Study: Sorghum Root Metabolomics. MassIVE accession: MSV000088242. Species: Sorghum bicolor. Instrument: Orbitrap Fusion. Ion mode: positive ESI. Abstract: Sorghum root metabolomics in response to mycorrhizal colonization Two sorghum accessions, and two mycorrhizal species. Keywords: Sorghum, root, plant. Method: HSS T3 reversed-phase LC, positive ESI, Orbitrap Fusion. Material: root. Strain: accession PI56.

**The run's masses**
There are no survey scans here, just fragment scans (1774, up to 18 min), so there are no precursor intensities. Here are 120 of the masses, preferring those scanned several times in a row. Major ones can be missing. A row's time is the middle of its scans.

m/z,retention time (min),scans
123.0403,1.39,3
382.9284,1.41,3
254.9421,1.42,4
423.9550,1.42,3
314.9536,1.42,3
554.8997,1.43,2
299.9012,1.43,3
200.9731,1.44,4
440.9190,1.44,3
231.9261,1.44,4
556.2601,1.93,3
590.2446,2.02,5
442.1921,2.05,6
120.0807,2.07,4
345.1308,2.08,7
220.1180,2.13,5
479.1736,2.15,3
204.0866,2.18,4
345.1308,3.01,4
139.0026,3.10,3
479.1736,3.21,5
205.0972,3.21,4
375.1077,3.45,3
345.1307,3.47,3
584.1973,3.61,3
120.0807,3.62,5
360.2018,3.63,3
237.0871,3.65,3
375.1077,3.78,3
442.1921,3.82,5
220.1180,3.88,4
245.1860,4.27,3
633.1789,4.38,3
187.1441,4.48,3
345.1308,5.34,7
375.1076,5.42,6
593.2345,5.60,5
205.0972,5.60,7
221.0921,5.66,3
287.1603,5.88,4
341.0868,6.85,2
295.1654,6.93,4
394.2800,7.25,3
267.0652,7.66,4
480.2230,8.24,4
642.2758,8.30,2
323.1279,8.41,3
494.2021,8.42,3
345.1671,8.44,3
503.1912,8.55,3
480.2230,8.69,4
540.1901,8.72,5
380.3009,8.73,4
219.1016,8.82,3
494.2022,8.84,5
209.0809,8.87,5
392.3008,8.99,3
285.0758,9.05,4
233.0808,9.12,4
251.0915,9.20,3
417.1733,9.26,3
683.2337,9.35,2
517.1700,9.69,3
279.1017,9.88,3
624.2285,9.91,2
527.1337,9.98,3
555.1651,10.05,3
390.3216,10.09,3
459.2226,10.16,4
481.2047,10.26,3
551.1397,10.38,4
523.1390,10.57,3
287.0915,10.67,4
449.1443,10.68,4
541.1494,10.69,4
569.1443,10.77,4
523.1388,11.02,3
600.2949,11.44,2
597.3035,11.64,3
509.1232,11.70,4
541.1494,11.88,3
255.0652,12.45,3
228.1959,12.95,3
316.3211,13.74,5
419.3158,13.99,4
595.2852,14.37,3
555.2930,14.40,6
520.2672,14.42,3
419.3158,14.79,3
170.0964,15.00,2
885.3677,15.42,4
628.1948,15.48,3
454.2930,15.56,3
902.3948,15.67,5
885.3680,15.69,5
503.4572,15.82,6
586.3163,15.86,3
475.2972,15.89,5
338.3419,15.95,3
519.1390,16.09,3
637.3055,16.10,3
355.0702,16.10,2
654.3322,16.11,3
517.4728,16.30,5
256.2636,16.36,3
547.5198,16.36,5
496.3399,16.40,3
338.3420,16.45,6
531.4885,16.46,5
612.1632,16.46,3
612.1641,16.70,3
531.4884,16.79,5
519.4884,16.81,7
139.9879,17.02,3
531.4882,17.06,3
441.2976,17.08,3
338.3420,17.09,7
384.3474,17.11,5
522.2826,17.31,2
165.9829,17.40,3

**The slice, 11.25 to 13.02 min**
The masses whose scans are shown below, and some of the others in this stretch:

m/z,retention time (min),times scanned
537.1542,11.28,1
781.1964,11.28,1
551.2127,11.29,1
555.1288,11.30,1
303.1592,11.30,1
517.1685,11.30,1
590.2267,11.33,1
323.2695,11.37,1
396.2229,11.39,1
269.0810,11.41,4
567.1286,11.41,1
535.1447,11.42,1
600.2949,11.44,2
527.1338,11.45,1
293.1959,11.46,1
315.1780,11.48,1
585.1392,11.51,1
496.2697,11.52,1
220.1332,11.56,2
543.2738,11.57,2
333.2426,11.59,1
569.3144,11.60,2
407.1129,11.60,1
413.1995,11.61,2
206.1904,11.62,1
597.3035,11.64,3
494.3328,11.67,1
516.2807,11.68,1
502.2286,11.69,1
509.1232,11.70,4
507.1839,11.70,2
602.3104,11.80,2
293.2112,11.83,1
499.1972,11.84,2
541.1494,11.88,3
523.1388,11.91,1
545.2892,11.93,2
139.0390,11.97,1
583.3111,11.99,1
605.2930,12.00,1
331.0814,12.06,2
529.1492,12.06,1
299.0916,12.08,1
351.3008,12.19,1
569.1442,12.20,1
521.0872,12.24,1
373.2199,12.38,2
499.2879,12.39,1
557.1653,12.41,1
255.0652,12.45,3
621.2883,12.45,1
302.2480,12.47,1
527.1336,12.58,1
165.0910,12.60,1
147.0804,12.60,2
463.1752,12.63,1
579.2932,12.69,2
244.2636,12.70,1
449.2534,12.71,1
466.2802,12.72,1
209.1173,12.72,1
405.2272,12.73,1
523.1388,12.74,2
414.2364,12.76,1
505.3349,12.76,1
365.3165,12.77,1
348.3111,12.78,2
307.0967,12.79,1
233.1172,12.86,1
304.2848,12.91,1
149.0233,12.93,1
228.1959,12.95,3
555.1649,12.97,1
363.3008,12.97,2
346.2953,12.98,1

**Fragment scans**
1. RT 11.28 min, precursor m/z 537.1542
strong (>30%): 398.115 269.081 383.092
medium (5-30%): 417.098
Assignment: The ion at 269.081 would be the monomer if this is a proton-bound dimer. Tentative formulas, best first: C18H30N2NaO15+, score 0.13.

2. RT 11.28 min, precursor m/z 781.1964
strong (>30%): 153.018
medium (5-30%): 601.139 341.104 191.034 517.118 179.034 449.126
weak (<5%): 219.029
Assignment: Tentative composition C38H37O18+.
Annotated peaks: 601.139: C25H29O17+ (C13H8O lost); 517.118: C21H25O15+; 219.029: C11H7O5+; 179.034: C9H7O4+; 153.018: C7H5O4+

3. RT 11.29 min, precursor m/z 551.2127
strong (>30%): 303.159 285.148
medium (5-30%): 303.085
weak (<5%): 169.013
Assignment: The ion is C27H35O12+.
Annotated peaks: 303.159: C18H23O4+; 303.085: C16H15O6+; 285.148: C18H21O3+; 169.013: C7H5O5+

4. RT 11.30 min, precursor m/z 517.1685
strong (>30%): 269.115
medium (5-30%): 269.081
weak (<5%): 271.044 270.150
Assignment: Tentative composition C24H30NaO11+.
Annotated peaks: 271.044: C11H11O8+; 269.115: C15H18NaO3+; 269.081: C16H13O4+

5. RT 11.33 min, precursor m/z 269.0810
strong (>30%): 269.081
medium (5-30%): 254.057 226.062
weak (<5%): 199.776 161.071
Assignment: Ion C16H13O4+, likely [M+H]+ of C16H12O4; structure open. Likely class: Flavonoids.
Annotated peaks: 269.081: C16H13O4+ precursor; 254.057: C15H10O4+•; 226.062: C14H10O3+•
Possible structures for C16H12O4 [M+H]+ (probability): Trigraecum, COc1cc2c(=O)cc(-c3ccccc3)oc2cc1O, p=0.08; 4'-Hydroxy-3'-Methoxyflavone, COc1cc(-c2cc(=O)c3ccccc3o2)ccc1O, p=0.05; Tectochrysin, COc1cc(O)c2c(=O)cc(-c3ccccc3)oc2c1, p=0.03; other, p=0.84

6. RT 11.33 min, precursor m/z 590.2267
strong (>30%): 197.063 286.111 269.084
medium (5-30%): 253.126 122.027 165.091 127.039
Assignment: Low-mass fragments fit 165.091 C10H13O2+, 127.039 C6H7O3+.

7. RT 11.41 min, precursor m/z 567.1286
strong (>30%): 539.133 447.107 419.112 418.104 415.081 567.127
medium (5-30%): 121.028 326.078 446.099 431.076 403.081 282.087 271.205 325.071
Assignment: Ion C32H23O10+, likely [M+H]+ of C32H22O10; structure open.
Annotated peaks: 567.127: C32H23O10+ precursor; 539.133: C31H23O9+ (CO lost); 447.107: C25H19O8+ (C7H4O2 lost); 446.099: C25H18O8+•; 431.076: C24H15O8+ (C8H8O2 lost); 419.112: C24H19O7+ (C8H4O3 lost); 418.104: C24H18O7+•; 415.081: C24H15O7+ (C8H8O3 lost); 403.081: C23H15O7+ (C9H8O3 lost); 326.078: C18H14O6+•; 121.028: C7H5O2+

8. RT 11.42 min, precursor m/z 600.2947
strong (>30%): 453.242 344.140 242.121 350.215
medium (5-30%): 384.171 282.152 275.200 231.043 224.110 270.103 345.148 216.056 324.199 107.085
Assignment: Low-mass fragments fit 107.085 C8H11+.

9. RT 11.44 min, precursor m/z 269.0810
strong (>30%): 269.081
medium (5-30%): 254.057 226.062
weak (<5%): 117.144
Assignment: Ion C16H13O4+, likely [M+H]+ of C16H12O4; structure open.
Annotated peaks: 269.081: C16H13O4+ precursor; 254.057: C15H10O4+•; 226.062: C14H10O3+•
Possible structures for C16H12O4 [M+H]+ (probability): Tectochrysin, COc1cc(O)c2c(=O)cc(-c3ccccc3)oc2c1, p=0.30; other, p=0.70

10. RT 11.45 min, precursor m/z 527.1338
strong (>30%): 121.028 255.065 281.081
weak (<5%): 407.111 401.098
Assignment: Tentative composition C30H23O9+.
Annotated peaks: 407.111: C23H19O7+ (C7H4O2 lost); 281.081: C17H13O4+; 255.065: C15H11O4+; 121.028: C7H5O2+

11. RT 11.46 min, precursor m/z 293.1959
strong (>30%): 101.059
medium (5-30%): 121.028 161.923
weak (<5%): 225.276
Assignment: Ion C14H29O6+, likely [M+H]+ of C14H28O6; structure open.
Annotated peaks: 121.028: C7H5O2+; 101.059: C5H9O2+ (C9H20O4 lost)

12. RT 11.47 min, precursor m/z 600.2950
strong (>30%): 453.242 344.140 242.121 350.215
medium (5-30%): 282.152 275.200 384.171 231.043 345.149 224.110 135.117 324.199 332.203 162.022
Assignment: Low-mass fragments fit 135.117 C10H15+.

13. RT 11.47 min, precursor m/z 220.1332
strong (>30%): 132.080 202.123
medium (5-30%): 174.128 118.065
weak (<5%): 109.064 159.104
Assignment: Ion C13H18NO2+, likely [M+H]+ of C13H17NO2; structure open.
Annotated peaks: 202.123: C13H16NO+ (H2O lost); 174.128: C12H16N+ (CH2O2 lost); 132.080: C9H10N+ (C4H8O2 lost); 118.065: C8H8N+ (C5H10O2 lost); 109.064: C7H9O+ (C6H9NO lost)

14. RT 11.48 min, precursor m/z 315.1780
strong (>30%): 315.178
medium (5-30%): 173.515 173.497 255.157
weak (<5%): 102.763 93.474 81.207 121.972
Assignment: Appears at about the same time as scan 11, and together they fit one molecule, C14H28O6, as [M+H]+ there and [M+Na]+ here. That would make the ion C14H28NaO6+.

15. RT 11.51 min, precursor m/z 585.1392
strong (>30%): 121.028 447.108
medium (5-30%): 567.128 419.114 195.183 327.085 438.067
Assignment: Tentative composition C32H25O11+.
Annotated peaks: 567.128: C32H23O10+ (H2O lost); 327.085: C18H15O6+; 121.028: C7H5O2+

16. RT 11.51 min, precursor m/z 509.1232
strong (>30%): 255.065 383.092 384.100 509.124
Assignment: Tentative composition C30H21O8+. Another ion of the same compound would help confirm this.

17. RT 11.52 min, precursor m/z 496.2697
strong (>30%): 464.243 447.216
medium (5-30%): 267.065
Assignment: Neutral losses: CH4O to 464.243. Tentative formulas, best first: C29H38NO6+, score 0.89. Assuming C29H38NO6+: assigned ions: 464.243 C28H34NO5+, 447.216 C28H31O5+, 267.065 C16H11O4+.

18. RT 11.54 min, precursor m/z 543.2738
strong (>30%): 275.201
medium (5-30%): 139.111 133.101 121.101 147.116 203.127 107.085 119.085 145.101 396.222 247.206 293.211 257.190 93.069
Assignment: Low-mass fragments fit 147.116 C11H15+, 145.101 C11H13+, 139.111 C9H15O+, 133.101 C10H13+, 121.101 C9H13+, 119.085 C9H11+, 107.085 C8H11+, 93.069 C7H9+.

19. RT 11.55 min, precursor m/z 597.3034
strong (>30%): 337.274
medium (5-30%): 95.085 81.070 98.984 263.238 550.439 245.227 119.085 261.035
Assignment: The ion is C27H50O12P+.

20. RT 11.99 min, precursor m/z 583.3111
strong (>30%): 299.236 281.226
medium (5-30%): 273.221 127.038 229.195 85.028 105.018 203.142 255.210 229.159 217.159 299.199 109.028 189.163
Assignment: The ion is C30H47O11+. Likely class: Steroids and steroid derivatives.
Annotated peaks: 299.236: C21H31O+; 299.199: C20H27O2+; 281.226: C21H29+; 273.221: C19H29O+; 255.210: C19H27+; 229.195: C17H25+; 229.159: C16H21O+; 217.159: C15H21O+; 203.142: C14H19O+; 189.163: C14H21+; 127.038: C6H7O3+; 109.028: C6H5O2+; 105.018: C3H5O4+; 85.028: C4H5O2+

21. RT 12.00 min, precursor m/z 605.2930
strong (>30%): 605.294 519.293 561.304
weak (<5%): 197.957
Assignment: The ion is C30H46NaO11+.
Annotated peaks: 605.294: C30H46NaO11+ precursor; 519.293: C29H43O8+ (CH3NaO3 lost)

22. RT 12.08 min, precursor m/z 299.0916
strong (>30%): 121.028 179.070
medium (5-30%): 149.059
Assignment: The ion is C17H15O5+.
Annotated peaks: 179.070: C10H11O3+ (C7H4O2 lost); 149.059: C9H9O2+ (C8H6O3 lost); 121.028: C7H5O2+ (C10H10O3 lost)

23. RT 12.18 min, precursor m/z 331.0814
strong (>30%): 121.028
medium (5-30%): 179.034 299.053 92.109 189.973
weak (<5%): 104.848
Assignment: The ion is C17H15O7+.
Annotated peaks: 179.034: C9H7O4+ (C8H8O3 lost); 121.028: C7H5O2+

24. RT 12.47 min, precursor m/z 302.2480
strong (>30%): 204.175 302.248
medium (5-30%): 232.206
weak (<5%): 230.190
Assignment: The ion is C20H32NO+.
Annotated peaks: 302.248: C20H32NO+ precursor; 232.206: C16H26N+ (C4H6O lost); 230.190: C16H24N+ (C4H8O lost); 204.175: C14H22N+ (C6H10O lost)

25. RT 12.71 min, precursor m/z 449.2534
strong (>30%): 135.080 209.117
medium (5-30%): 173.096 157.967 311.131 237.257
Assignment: Ion C25H37O7+, likely [M+H]+ of C25H36O7; structure open. Likely class: Benzene and substituted derivatives.
Annotated peaks: 237.257: C17H33+; 209.117: C12H17O3+; 173.096: C12H13O+; 135.080: C9H11O+
Possible structures for C25H36O7 [M+H]+ (probability): CC(C)(c1ccc(OCC(O)CO)cc1)c1ccc(OCC(O)COCCCCO)cc1 (in silico), p=0.11; other, p=0.89

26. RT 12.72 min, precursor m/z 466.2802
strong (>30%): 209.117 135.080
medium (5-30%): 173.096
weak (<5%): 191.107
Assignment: Comes out with scan 25, and the two masses fit one molecule, C25H36O7, as [M+H]+ there and [M+NH4]+ here. That would make the ion C25H40NO7+.
Annotated peaks: 209.117: C12H17O3+; 191.107: C12H15O2+; 173.096: C12H13O+; 135.080: C9H11O+

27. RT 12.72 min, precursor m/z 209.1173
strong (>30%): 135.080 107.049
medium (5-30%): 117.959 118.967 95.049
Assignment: Ion C12H17O3+, likely [M+H]+ of C12H16O3; structure open.
Annotated peaks: 135.080: C9H11O+ (C3H6O2 lost); 107.049: C7H7O+ (C5H10O2 lost); 95.049: C6H7O+ (C6H10O2 lost)
Possible structures for C12H16O3 [M+H]+ (probability): 2,2-diethoxy-1-phenylethanone, CCOC(OCC)C(=O)c1ccccc1, p=0.07; methyl 3-(4-ethoxyphenyl)propanoate, CCOc1ccc(CCC(=O)OC)cc1 (in silico), p=0.06; ethyl 2-(4-ethoxyphenyl)acetate, CCOC(=O)Cc1ccc(OCC)cc1, p=0.03; other, p=0.84

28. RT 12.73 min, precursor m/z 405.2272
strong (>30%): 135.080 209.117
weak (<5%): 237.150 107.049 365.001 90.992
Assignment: Ion C23H33O6+, likely [M+H]+ of C23H32O6; structure open. Likely class: Benzene and substituted derivatives.
Annotated peaks: 209.117: C12H17O3+ (C11H16O3 lost); 135.080: C9H11O+; 107.049: C7H7O+
Possible structures for C23H32O6 [M+H]+ (probability): CCOCC(O)COc1ccc(C(C)(C)c2ccc(OCC(O)CO)cc2)cc1, p=0.48; COCC(COc1ccc(C(C)(C)c2ccc(OCC(O)CO)cc2)cc1)OC (in silico), p=0.03; other, p=0.49

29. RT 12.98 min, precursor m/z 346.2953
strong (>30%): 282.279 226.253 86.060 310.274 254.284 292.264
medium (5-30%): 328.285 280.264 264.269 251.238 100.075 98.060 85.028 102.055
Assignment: Ion C19H40NO4+, likely [M+H]+ of C19H39NO4; structure open.
Annotated peaks: 310.274: C19H36NO2+ (2 H2O lost); 292.264: C19H34NO+ (3 H2O lost); 282.279: C18H36NO+ (CH2O2 + H2O lost); 254.284: C17H36N+ (C2H4O4 lost); 226.253: C15H32N+ (C4H8O4 lost); 102.055: C4H8NO2+; 100.075: C5H10NO+; 98.060: C5H8NO+; 86.060: C4H8NO+; 85.028: C4H5O2+
Possible structures for C19H39NO4 [M+H]+ (probability): CCCCCCCCCCCCCC(O)C1NC(CO)C(O)C1O, p=0.41; 2-(hydroxymethyl)-1-tridecylpiperidine-3,4,5-triol, CCCCCCCCCCCCCN1CC(O)C(O)C(O)C1CO, p=0.05; batzellaside C, CCCCCCCCCCCC(O)CC1CC(O)C(O)C(CO)N1, p=0.04; CCCCCCCCCCCCC(O)C1C(O)C(O)C(CO)N1C (in silico), p=0.03; other, p=0.47

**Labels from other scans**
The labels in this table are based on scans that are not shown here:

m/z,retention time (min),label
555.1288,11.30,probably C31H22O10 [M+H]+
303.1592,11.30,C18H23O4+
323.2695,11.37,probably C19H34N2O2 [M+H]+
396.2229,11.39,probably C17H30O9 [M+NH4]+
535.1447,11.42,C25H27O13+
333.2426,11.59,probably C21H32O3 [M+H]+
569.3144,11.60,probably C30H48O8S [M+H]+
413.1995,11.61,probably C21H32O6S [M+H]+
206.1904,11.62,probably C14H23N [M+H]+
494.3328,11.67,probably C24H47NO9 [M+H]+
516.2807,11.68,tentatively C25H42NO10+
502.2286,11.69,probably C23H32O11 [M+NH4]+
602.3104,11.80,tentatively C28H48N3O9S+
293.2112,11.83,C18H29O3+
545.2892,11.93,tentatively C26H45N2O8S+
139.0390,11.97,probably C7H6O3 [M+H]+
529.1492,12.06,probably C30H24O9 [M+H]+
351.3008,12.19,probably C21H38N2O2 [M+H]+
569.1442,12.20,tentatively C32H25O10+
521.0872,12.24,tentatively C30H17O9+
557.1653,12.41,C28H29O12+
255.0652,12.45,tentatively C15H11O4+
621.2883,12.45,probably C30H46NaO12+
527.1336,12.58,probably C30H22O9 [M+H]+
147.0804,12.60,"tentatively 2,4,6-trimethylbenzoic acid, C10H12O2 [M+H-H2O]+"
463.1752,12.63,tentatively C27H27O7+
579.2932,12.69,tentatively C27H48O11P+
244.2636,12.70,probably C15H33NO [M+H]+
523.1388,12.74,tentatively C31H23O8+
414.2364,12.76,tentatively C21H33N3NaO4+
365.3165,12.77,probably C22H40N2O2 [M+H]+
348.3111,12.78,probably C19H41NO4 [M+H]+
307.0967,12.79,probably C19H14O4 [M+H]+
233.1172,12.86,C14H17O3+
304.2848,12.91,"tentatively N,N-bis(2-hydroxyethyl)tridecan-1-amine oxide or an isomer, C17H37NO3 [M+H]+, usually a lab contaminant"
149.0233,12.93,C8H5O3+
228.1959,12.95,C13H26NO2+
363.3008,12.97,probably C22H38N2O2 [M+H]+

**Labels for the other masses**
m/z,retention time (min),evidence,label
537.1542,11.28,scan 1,unassigned
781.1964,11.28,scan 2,tentatively C38H37O18+
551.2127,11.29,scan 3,C27H35O12+
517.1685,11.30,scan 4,tentatively C24H30NaO11+
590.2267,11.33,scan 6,unassigned
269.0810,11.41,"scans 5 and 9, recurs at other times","probably C16H12O4 [M+H]+ (perhaps background, or a peak's tail)"
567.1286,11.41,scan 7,probably C32H22O10 [M+H]+
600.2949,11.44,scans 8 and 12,unassigned
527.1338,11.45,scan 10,tentatively C30H23O9+
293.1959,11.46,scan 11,probably C14H28O6 [M+H]+
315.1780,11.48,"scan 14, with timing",probably [M+Na]+ of the molecule that gives 293.1959 (C14H28O6)
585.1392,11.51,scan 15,tentatively C32H25O11+
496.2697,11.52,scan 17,unassigned
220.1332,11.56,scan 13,probably C13H17NO2 [M+H]+
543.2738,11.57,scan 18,unassigned
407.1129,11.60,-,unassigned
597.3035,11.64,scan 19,probably C27H50O12P+
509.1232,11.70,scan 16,tentatively C30H21O8+
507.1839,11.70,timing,probably [M+Na]+ of the molecule that gives 502.2286 (C23H32O11)
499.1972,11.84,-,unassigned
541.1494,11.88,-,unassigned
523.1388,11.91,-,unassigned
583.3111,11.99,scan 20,C30H47O11+
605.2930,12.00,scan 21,C30H46NaO11+
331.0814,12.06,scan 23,C17H15O7+
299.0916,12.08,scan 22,C17H15O5+
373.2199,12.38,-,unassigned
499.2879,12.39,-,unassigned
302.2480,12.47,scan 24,C20H32NO+
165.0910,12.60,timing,"probably [M+H]+ of the molecule that gives 147.0804 (tentatively 2,4,6-trimethylbenzoic acid)"
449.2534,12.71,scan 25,probably C25H36O7 [M+H]+
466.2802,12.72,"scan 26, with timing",probably [M+NH4]+ of the molecule that gives 449.2534 (C25H36O7)
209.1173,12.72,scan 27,probably C12H16O3 [M+H]+
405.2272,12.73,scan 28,probably C23H32O6 [M+H]+
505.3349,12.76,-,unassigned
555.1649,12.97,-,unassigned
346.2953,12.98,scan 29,probably C19H39NO4 [M+H]+

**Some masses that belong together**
- At 11.46 min, 2 masses probably come from one molecule, C14H28O6: 293.1959 [M+H]+ and 315.1780 [M+Na]+.
- At 11.69 min, 2 masses probably come from one molecule, C23H32O11: 502.2286 [M+NH4]+ and 507.1839 [M+Na]+.
- At 12.60 min, 2 masses probably come from one molecule, tentatively 2,4,6-trimethylbenzoic acid (C10H12O2): 147.0804 [M+H-H2O]+ and 165.0910 [M+H]+.
- At 12.71 min, 2 masses probably come from one molecule, C25H36O7: 449.2534 [M+H]+ and 466.2802 [M+NH4]+.